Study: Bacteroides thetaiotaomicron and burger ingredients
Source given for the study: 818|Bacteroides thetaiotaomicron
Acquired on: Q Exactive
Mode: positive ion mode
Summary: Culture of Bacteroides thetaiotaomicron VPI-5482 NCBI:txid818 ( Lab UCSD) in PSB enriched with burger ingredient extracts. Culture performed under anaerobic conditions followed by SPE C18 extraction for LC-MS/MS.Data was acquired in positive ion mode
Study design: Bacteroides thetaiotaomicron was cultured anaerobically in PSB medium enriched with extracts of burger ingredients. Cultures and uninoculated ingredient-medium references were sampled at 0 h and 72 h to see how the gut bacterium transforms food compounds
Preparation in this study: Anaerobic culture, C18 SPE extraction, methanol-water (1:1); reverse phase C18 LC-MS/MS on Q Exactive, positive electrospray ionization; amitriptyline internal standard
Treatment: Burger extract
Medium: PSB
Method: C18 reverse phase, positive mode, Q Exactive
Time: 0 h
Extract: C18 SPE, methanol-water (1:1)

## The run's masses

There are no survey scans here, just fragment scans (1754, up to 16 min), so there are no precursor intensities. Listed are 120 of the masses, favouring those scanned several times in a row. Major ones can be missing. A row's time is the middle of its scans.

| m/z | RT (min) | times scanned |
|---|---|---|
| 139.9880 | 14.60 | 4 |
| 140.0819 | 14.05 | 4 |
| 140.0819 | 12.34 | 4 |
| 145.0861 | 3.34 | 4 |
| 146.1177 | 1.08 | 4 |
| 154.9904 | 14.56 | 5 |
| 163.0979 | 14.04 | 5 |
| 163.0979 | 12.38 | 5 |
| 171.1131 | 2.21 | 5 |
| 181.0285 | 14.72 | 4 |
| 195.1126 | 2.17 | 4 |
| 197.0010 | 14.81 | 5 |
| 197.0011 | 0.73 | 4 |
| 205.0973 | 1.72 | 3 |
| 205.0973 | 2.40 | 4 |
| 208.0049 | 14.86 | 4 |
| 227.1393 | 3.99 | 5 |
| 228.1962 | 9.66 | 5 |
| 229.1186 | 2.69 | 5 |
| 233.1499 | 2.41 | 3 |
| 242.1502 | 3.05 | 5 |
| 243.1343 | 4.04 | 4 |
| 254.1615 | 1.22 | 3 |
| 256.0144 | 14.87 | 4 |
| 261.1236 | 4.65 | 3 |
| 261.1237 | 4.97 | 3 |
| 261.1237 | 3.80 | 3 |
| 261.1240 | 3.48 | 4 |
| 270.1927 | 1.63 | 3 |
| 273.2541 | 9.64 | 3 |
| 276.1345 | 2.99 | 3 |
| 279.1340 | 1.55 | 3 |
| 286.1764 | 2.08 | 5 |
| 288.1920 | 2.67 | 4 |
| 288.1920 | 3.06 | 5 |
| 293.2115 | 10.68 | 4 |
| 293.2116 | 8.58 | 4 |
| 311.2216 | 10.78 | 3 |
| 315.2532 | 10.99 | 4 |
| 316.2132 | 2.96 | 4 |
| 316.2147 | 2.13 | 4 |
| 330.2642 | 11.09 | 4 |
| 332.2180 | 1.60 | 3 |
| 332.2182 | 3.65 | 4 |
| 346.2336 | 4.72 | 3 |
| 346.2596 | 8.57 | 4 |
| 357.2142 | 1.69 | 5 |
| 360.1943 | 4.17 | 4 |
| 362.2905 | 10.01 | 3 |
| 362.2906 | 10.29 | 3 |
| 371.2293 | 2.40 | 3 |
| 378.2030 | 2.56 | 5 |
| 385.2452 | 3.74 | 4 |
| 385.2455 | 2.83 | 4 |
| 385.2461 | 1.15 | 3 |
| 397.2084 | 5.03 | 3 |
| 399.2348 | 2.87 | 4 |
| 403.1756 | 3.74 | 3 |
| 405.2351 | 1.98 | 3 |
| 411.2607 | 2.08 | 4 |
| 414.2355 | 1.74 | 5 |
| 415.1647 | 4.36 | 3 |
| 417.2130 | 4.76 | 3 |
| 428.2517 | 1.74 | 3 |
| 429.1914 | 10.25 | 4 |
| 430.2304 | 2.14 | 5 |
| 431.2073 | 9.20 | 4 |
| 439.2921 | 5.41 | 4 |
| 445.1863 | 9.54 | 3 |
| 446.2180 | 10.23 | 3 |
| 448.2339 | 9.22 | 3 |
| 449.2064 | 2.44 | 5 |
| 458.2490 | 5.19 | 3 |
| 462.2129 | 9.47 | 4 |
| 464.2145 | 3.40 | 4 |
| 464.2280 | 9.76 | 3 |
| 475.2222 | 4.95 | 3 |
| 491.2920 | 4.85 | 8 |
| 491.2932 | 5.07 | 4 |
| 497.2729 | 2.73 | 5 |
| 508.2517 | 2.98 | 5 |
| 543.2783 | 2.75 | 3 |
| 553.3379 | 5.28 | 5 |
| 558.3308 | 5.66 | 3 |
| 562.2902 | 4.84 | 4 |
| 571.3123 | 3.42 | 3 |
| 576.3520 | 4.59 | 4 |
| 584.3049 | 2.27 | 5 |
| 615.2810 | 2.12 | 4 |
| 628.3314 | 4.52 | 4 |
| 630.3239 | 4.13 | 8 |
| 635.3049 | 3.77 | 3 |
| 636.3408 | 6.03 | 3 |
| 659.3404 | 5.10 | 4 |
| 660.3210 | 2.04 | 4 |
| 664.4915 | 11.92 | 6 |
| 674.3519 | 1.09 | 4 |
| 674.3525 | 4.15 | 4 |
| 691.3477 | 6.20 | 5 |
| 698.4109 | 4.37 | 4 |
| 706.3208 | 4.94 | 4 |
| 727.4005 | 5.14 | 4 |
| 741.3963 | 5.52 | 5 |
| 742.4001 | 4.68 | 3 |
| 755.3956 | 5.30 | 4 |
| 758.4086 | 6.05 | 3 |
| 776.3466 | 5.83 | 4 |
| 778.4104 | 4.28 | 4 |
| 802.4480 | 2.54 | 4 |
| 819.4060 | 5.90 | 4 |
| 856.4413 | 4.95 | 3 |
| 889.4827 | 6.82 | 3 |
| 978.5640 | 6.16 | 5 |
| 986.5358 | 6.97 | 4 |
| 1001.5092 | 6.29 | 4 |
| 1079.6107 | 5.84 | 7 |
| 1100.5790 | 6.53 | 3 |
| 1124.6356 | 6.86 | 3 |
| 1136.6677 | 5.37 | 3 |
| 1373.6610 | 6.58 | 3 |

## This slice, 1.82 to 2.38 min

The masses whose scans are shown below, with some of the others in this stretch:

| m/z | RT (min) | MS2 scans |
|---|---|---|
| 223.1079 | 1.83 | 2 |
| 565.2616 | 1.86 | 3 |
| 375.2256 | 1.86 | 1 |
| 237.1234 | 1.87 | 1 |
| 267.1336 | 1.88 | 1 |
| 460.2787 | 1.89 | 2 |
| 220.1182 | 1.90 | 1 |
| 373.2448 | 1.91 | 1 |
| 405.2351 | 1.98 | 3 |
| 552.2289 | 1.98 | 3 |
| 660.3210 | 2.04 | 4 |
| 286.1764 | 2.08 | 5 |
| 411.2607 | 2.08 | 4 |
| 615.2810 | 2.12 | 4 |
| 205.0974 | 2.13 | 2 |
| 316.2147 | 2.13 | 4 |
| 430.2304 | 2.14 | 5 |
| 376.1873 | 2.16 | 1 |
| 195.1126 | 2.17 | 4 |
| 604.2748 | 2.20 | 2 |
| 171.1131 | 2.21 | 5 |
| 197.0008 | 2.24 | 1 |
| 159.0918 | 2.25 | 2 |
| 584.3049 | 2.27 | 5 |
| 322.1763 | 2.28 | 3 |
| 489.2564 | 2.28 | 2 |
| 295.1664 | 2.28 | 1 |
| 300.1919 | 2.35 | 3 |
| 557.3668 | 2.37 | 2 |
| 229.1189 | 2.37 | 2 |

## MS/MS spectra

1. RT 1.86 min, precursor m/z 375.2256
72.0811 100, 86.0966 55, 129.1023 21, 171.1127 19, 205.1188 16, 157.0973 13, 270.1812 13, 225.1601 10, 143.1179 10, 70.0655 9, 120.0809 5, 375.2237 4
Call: Ion formula C16H31N4O6+; adduct and structure open.
Assigned peaks: 375.2237: C16H31N4O6+ (precursor) | 270.1812: C13H24N3O3+ | 225.1601: C12H21N2O2+ | 205.1188: C8H17N2O4+ | 171.1127: C8H15N2O2+ | 157.0973: C7H13N2O2+ | 143.1179: C7H15N2O+ | 129.1023: C6H13N2O+ | 120.0809: C8H10N+ | 86.0966: C5H12N+ | 72.0811: C4H10N+ | 70.0655: C4H8N+

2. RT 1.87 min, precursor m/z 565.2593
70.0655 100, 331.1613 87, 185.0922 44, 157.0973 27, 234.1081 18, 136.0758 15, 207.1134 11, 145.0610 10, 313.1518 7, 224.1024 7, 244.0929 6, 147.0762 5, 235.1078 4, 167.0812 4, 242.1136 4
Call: Likely formula C25H36N6O9 ([M+H]+, ion C25H37N6O9+).
Assigned peaks: 331.1613: C13H23N4O6+ | 313.1518: C13H21N4O5+ | 244.0929: C9H14N3O5+ | 242.1136: C10H16N3O4+ | 235.1078: C12H15N2O3+ | 234.1081: C8H16N3O5+ | 224.1024: C10H14N3O3+ | 207.1134: C11H15N2O2+ | 185.0922: C8H13N2O3+ | 167.0812: C8H11N2O2+ | 157.0973: C7H13N2O2+ | 147.0762: C5H11N2O3+ | 145.0610: C5H9N2O3+ | 136.0758: C8H10NO+ | 70.0655: C4H8N+
Chance of each structure for C25H36N6O9 [M+H]+: CC(N)C(=O)NC(Cc1ccc(O)cc1)C(=O)N1CCCC1C(=O)NC(CO)C(=O)NCC(=O)NC(C)C(=O)O (in silico) 0.17 | none of these 0.83

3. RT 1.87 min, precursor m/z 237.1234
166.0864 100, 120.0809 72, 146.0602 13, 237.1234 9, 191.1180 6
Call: Likely formula C12H16N2O3 ([M+H]+, ion C12H17N2O3+).
Assigned peaks: 237.1234: C12H17N2O3+ (precursor) | 191.1180: C11H15N2O+ | 166.0864: C9H12NO2+ | 146.0602: C9H8NO+ | 120.0809: C8H10N+
Chance of each structure for C12H16N2O3 [M+H]+: Ala-phe, CC(N)C(=O)NC(Cc1ccccc1)C(=O)O 0.30 | none of these 0.70

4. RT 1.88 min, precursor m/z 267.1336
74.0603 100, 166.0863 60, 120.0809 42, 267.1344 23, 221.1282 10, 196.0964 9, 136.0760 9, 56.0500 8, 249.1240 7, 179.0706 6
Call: H-Thr-Phe-OH, C13H18N2O4, [M+H]+, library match (level 2). SMILES c1cccc(CC(NC(=O)C(N)C(C)O)C(=O)O)c1.
Assigned peaks: 267.1344: C13H19N2O4+ (precursor) | 249.1240: C13H17N2O3+ | 221.1282: C12H17N2O2+ | 166.0863: C9H12NO2+ from *NC(Cc1ccccc1)C(=O)O | 136.0760: C8H10NO+ | 120.0809: C8H10N+ phenylalanine immonium | 74.0603: C3H8NO+ | 56.0500: C3H6N+

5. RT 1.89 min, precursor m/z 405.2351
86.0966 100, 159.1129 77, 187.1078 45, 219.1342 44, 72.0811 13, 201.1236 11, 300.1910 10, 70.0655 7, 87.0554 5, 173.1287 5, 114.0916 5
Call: Likely formula C17H32N4O7 ([M+H]+, ion C17H33N4O7+).
Assigned peaks: 300.1910: C14H26N3O4+ | 219.1342: C9H19N2O4+ | 201.1236: C9H17N2O3+ | 187.1078: C8H15N2O3+ | 173.1287: C8H17N2O2+ | 159.1129: C7H15N2O2+ | 114.0916: C6H12NO+ | 87.0554: C3H7N2O+ | 86.0966: C5H12N+ | 72.0811: C4H10N+ | 70.0655: C4H8N+
Chance of each structure for C17H32N4O7 [M+H]+: CC(C)CC(NC(=O)C(NC(=O)C(N)CO)C(C)C)C(=O)NC(CO)C(=O)O 0.44 | CCC(C)C(NC(=O)C(NC(=O)C(N)CO)C(C)C)C(=O)NC(CO)C(=O)O (in silico) 0.04 | none of these 0.52

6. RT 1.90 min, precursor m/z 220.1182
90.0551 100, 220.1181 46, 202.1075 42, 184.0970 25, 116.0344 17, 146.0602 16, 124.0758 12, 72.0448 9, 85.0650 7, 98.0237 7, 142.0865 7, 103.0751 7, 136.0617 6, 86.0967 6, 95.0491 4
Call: Neutral formula C9H17NO5 ([M+H]+); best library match pantothenic acid, SMILES CC(C)(CO)C(O)C(=O)NCCC(=O)O.
Assigned peaks: 220.1181: C9H18NO5+ (precursor) | 202.1075: C9H16NO4+ | 184.0970: C9H14NO3+ | 142.0865: C7H12NO2+ | 124.0758: C7H10NO+ | 116.0344: C4H6NO3+ from *C(=O)NCCC(=O)O | 103.0751: C5H11O2+ from *C(O)C(C)(C)CO | 98.0237: C4H4NO2+ | 95.0491: C6H7O+ | 90.0551: C3H8NO2+ | 86.0967: C5H12N+ | 85.0650: C5H9O+ | 72.0448: C3H6NO+

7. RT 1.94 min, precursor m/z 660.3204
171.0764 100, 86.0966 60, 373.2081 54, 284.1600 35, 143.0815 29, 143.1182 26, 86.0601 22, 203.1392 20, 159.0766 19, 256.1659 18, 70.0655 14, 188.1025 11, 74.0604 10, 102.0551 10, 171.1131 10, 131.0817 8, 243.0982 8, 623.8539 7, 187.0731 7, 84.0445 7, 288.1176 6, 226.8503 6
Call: Likely formula C27H45N7O12 ([M+H]+, ion C27H46N7O12+).
Assigned peaks: 284.1600: C13H22N3O4+ | 256.1659: C12H22N3O3+ | 203.1392: C9H19N2O3+ | 188.1025: C7H14N3O3+ | 187.0731: C8H7N6+ | 171.1131: C8H15N2O2+ | 171.0764: C7H11N2O3+ | 159.0766: C6H11N2O3+ | 143.1182: C7H15N2O+ | 143.0815: C6H11N2O2+ | 131.0817: C5H11N2O2+ | 102.0551: C4H8NO2+ | 86.0966: C5H12N+ | 86.0601: C4H8NO+ | 84.0445: C4H6NO+ | 74.0604: C3H8NO+ | 70.0655: C4H8N+

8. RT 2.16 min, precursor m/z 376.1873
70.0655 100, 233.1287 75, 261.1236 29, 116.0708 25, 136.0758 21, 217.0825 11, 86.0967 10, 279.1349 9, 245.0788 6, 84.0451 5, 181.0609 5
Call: Likely formula C19H25N3O5 ([M+H]+, ion C19H26N3O5+).
Assigned peaks: 279.1349: C14H19N2O4+ | 261.1236: C14H17N2O3+ | 233.1287: C13H17N2O2+ | 217.0825: C8H13N2O5+ | 181.0609: C8H9N2O3+ | 136.0758: C8H10NO+ | 116.0708: C5H10NO2+ | 86.0967: C5H12N+ | 84.0451: C4H6NO+ | 70.0655: C4H8N+
Chance of each structure for C19H25N3O5 [M+H]+: Pro-Tyr-Pro, O=C(NC(Cc1ccc(O)cc1)C(=O)N1CCCC1C(=O)O)C1CCCN1 0.46 | Tyr-Pro-Pro, NC(Cc1ccc(O)cc1)C(=O)N1CCCC1C(=O)N1CCCC1C(=O)O 0.06 | none of these 0.48

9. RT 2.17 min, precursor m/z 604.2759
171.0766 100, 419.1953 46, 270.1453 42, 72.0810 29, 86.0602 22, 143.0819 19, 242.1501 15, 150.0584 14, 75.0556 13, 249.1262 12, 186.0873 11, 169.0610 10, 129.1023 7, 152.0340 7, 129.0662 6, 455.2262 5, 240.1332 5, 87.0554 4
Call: Likely formula C24H41N7O9S ([M+H]+, ion C24H42N7O9S+). Likely class: Carboxylic acids and derivatives.
Assigned peaks: 455.2262: C19H31N6O7+ | 419.1953: C17H31N4O6S+ | 270.1453: C12H20N3O4+ | 242.1501: C11H20N3O3+ | 186.0873: C7H12N3O3+ | 171.0766: C7H11N2O3+ | 169.0610: C7H9N2O3+ | 152.0340: C7H6NO3+ | 150.0584: C5H12NO2S+ | 143.0819: C6H11N2O2+ | 129.1023: C6H13N2O+ | 129.0662: C5H9N2O2+ | 87.0554: C3H7N2O+ | 86.0602: C4H8NO+ | 75.0556: C2H7N2O+ | 72.0810: C4H10N+
Chance of each structure for C24H41N7O9S [M+H]+: CSCCC(NC(=O)C(NC(=O)CNC(=O)C1CC(O)CN1C(=O)C(CCC(N)=O)NC(=O)CN)C(C)C)C(=O)O (in silico) 0.21 | none of these 0.79

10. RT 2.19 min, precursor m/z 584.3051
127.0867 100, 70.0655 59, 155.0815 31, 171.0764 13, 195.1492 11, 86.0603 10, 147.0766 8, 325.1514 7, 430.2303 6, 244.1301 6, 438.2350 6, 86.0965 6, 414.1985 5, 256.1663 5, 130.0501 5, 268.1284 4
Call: Likely formula C25H41N7O9 ([M+H]+, ion C25H42N7O9+).
Assigned peaks: 438.2350: C20H32N5O6+ | 430.2303: C18H32N5O7+ | 414.1985: C17H28N5O7+ | 325.1514: C14H21N4O5+ | 256.1663: C12H22N3O3+ | 195.1492: C11H19N2O+ | 171.0764: C7H11N2O3+ | 155.0815: C7H11N2O2+ | 147.0766: C5H11N2O3+ | 130.0501: C5H8NO3+ | 127.0867: C6H11N2O+ | 86.0965: C5H12N+ | 86.0603: C4H8NO+ | 70.0655: C4H8N+
Chance of each structure for C25H41N7O9 [M+H]+: CC(C)CC(NC(=O)CNC(=O)C1CC(O)CN1C(=O)C1CCCN1C(=O)CN)C(=O)NC(CCC(N)=O)C(=O)O (in silico) 0.08 | CCC(C)C(NC(=O)CNC(=O)C1CC(O)CN1C(=O)C1CCCN1C(=O)CN)C(=O)NC(CCC(N)=O)C(=O)O (in silico) 0.04 | none of these 0.88

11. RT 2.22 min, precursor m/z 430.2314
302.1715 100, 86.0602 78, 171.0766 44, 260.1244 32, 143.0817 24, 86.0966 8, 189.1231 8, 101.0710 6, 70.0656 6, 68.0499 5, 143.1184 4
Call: Likely formula C18H31N5O7 ([M+H]+, ion C18H32N5O7+). Likely class: Carboxylic acids and derivatives.
Assigned peaks: 302.1715: C13H24N3O5+ | 260.1244: C10H18N3O5+ | 189.1231: C8H17N2O3+ | 171.0766: C7H11N2O3+ | 143.1184: C7H15N2O+ | 143.0817: C6H11N2O2+ | 101.0710: C4H9N2O+ | 86.0966: C5H12N+ | 86.0602: C4H8NO+ | 70.0656: C4H8N+ | 68.0499: C4H6N+

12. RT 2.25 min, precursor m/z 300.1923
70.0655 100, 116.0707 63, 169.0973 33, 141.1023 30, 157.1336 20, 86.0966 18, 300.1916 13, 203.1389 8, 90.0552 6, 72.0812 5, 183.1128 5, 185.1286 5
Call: Likely formula C14H25N3O4 ([M+H]+, ion C14H26N3O4+).
Assigned peaks: 300.1916: C14H26N3O4+ (precursor) | 203.1389: C9H19N2O3+ | 185.1286: C9H17N2O2+ | 183.1128: C9H15N2O2+ | 169.0973: C8H13N2O2+ | 157.1336: C8H17N2O+ | 141.1023: C7H13N2O+ | 116.0707: C5H10NO2+ | 90.0552: C3H8NO2+ | 86.0966: C5H12N+ | 72.0812: C4H10N+ | 70.0655: C4H8N+
Chance of each structure for C14H25N3O4 [M+H]+: Ala-Ile-Pro, CCC(C)C(NC(=O)C(C)N)C(=O)N1CCCC1C(=O)O 0.21 | Ala-Leu-Pro, CC(C)CC(NC(=O)C(C)N)C(=O)N1CCCC1C(=O)O 0.07 | none of these 0.72

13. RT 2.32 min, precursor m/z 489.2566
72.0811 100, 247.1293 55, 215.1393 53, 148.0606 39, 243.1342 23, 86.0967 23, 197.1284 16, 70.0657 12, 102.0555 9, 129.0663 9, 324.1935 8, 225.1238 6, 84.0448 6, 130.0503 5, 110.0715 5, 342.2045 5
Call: Likely formula C21H36N4O9 ([M+H]+, ion C21H37N4O9+).
Assigned peaks: 247.1293: C10H19N2O5+ | 243.1342: C11H19N2O4+ | 225.1238: C11H17N2O3+ | 215.1393: C10H19N2O3+ | 197.1284: C10H17N2O2+ | 148.0606: C5H10NO4+ | 130.0503: C5H8NO3+ | 129.0663: C5H9N2O2+ | 110.0715: C5H8N3+ | 102.0555: C4H8NO2+ | 86.0967: C5H12N+ | 84.0448: C4H6NO+ | 72.0811: C4H10N+ | 70.0657: C4H8N+
Chance of each structure for C21H36N4O9 [M+H]+: CC(C)CC(NC(=O)C(N)CCC(=O)O)C(=O)NC(C(=O)NC(CCC(=O)O)C(=O)O)C(C)C (in silico) 0.06 | CCC(C)C(NC(=O)C(N)CCC(=O)O)C(=O)NC(C(=O)NC(CCC(=O)O)C(=O)O)C(C)C (in silico) 0.04 | none of these 0.90

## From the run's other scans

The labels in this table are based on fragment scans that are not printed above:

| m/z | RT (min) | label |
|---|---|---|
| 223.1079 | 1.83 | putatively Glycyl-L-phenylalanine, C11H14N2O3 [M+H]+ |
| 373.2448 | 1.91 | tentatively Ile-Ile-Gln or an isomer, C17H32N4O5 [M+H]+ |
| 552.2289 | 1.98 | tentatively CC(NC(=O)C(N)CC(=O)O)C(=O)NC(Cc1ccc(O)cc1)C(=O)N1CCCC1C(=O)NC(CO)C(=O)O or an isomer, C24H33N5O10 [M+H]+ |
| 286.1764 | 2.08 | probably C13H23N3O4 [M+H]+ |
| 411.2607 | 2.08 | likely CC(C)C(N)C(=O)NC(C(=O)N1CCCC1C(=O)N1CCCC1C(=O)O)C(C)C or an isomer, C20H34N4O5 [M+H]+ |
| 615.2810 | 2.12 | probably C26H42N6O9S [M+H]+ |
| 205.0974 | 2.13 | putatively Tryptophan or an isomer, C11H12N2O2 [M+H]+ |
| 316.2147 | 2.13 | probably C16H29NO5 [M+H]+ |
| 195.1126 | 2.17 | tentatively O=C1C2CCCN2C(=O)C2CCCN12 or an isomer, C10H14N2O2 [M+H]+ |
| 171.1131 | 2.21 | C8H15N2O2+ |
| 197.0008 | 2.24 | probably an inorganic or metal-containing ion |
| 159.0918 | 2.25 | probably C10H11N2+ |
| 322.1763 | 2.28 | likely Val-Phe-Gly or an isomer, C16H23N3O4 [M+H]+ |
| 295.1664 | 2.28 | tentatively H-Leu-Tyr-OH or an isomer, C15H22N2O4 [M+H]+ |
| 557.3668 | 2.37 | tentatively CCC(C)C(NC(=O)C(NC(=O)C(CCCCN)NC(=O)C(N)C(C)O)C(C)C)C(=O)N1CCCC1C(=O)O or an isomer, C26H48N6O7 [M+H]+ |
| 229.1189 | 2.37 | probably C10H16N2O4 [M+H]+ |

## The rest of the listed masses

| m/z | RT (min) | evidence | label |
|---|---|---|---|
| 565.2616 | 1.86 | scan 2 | probably C25H36N6O9 [M+H]+ |
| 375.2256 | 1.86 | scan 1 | C16H31N4O6+ |
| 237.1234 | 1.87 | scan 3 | probably C12H16N2O3 [M+H]+ |
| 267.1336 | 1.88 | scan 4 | putatively H-Thr-Phe-OH, C13H18N2O4 [M+H]+ |
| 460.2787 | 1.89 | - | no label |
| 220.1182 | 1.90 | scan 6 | putatively pantothenic acid, C9H17NO5 [M+H]+ |
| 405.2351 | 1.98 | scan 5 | probably C17H32N4O7 [M+H]+ |
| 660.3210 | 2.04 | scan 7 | probably C27H45N7O12 [M+H]+ |
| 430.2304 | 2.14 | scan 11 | probably C18H31N5O7 [M+H]+ |
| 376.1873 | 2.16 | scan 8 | probably C19H25N3O5 [M+H]+ |
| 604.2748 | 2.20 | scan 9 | probably C24H41N7O9S [M+H]+ |
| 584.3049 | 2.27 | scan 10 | probably C25H41N7O9 [M+H]+ |
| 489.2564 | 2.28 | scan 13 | probably C21H36N4O9 [M+H]+ |
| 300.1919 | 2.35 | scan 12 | probably C14H25N3O4 [M+H]+ |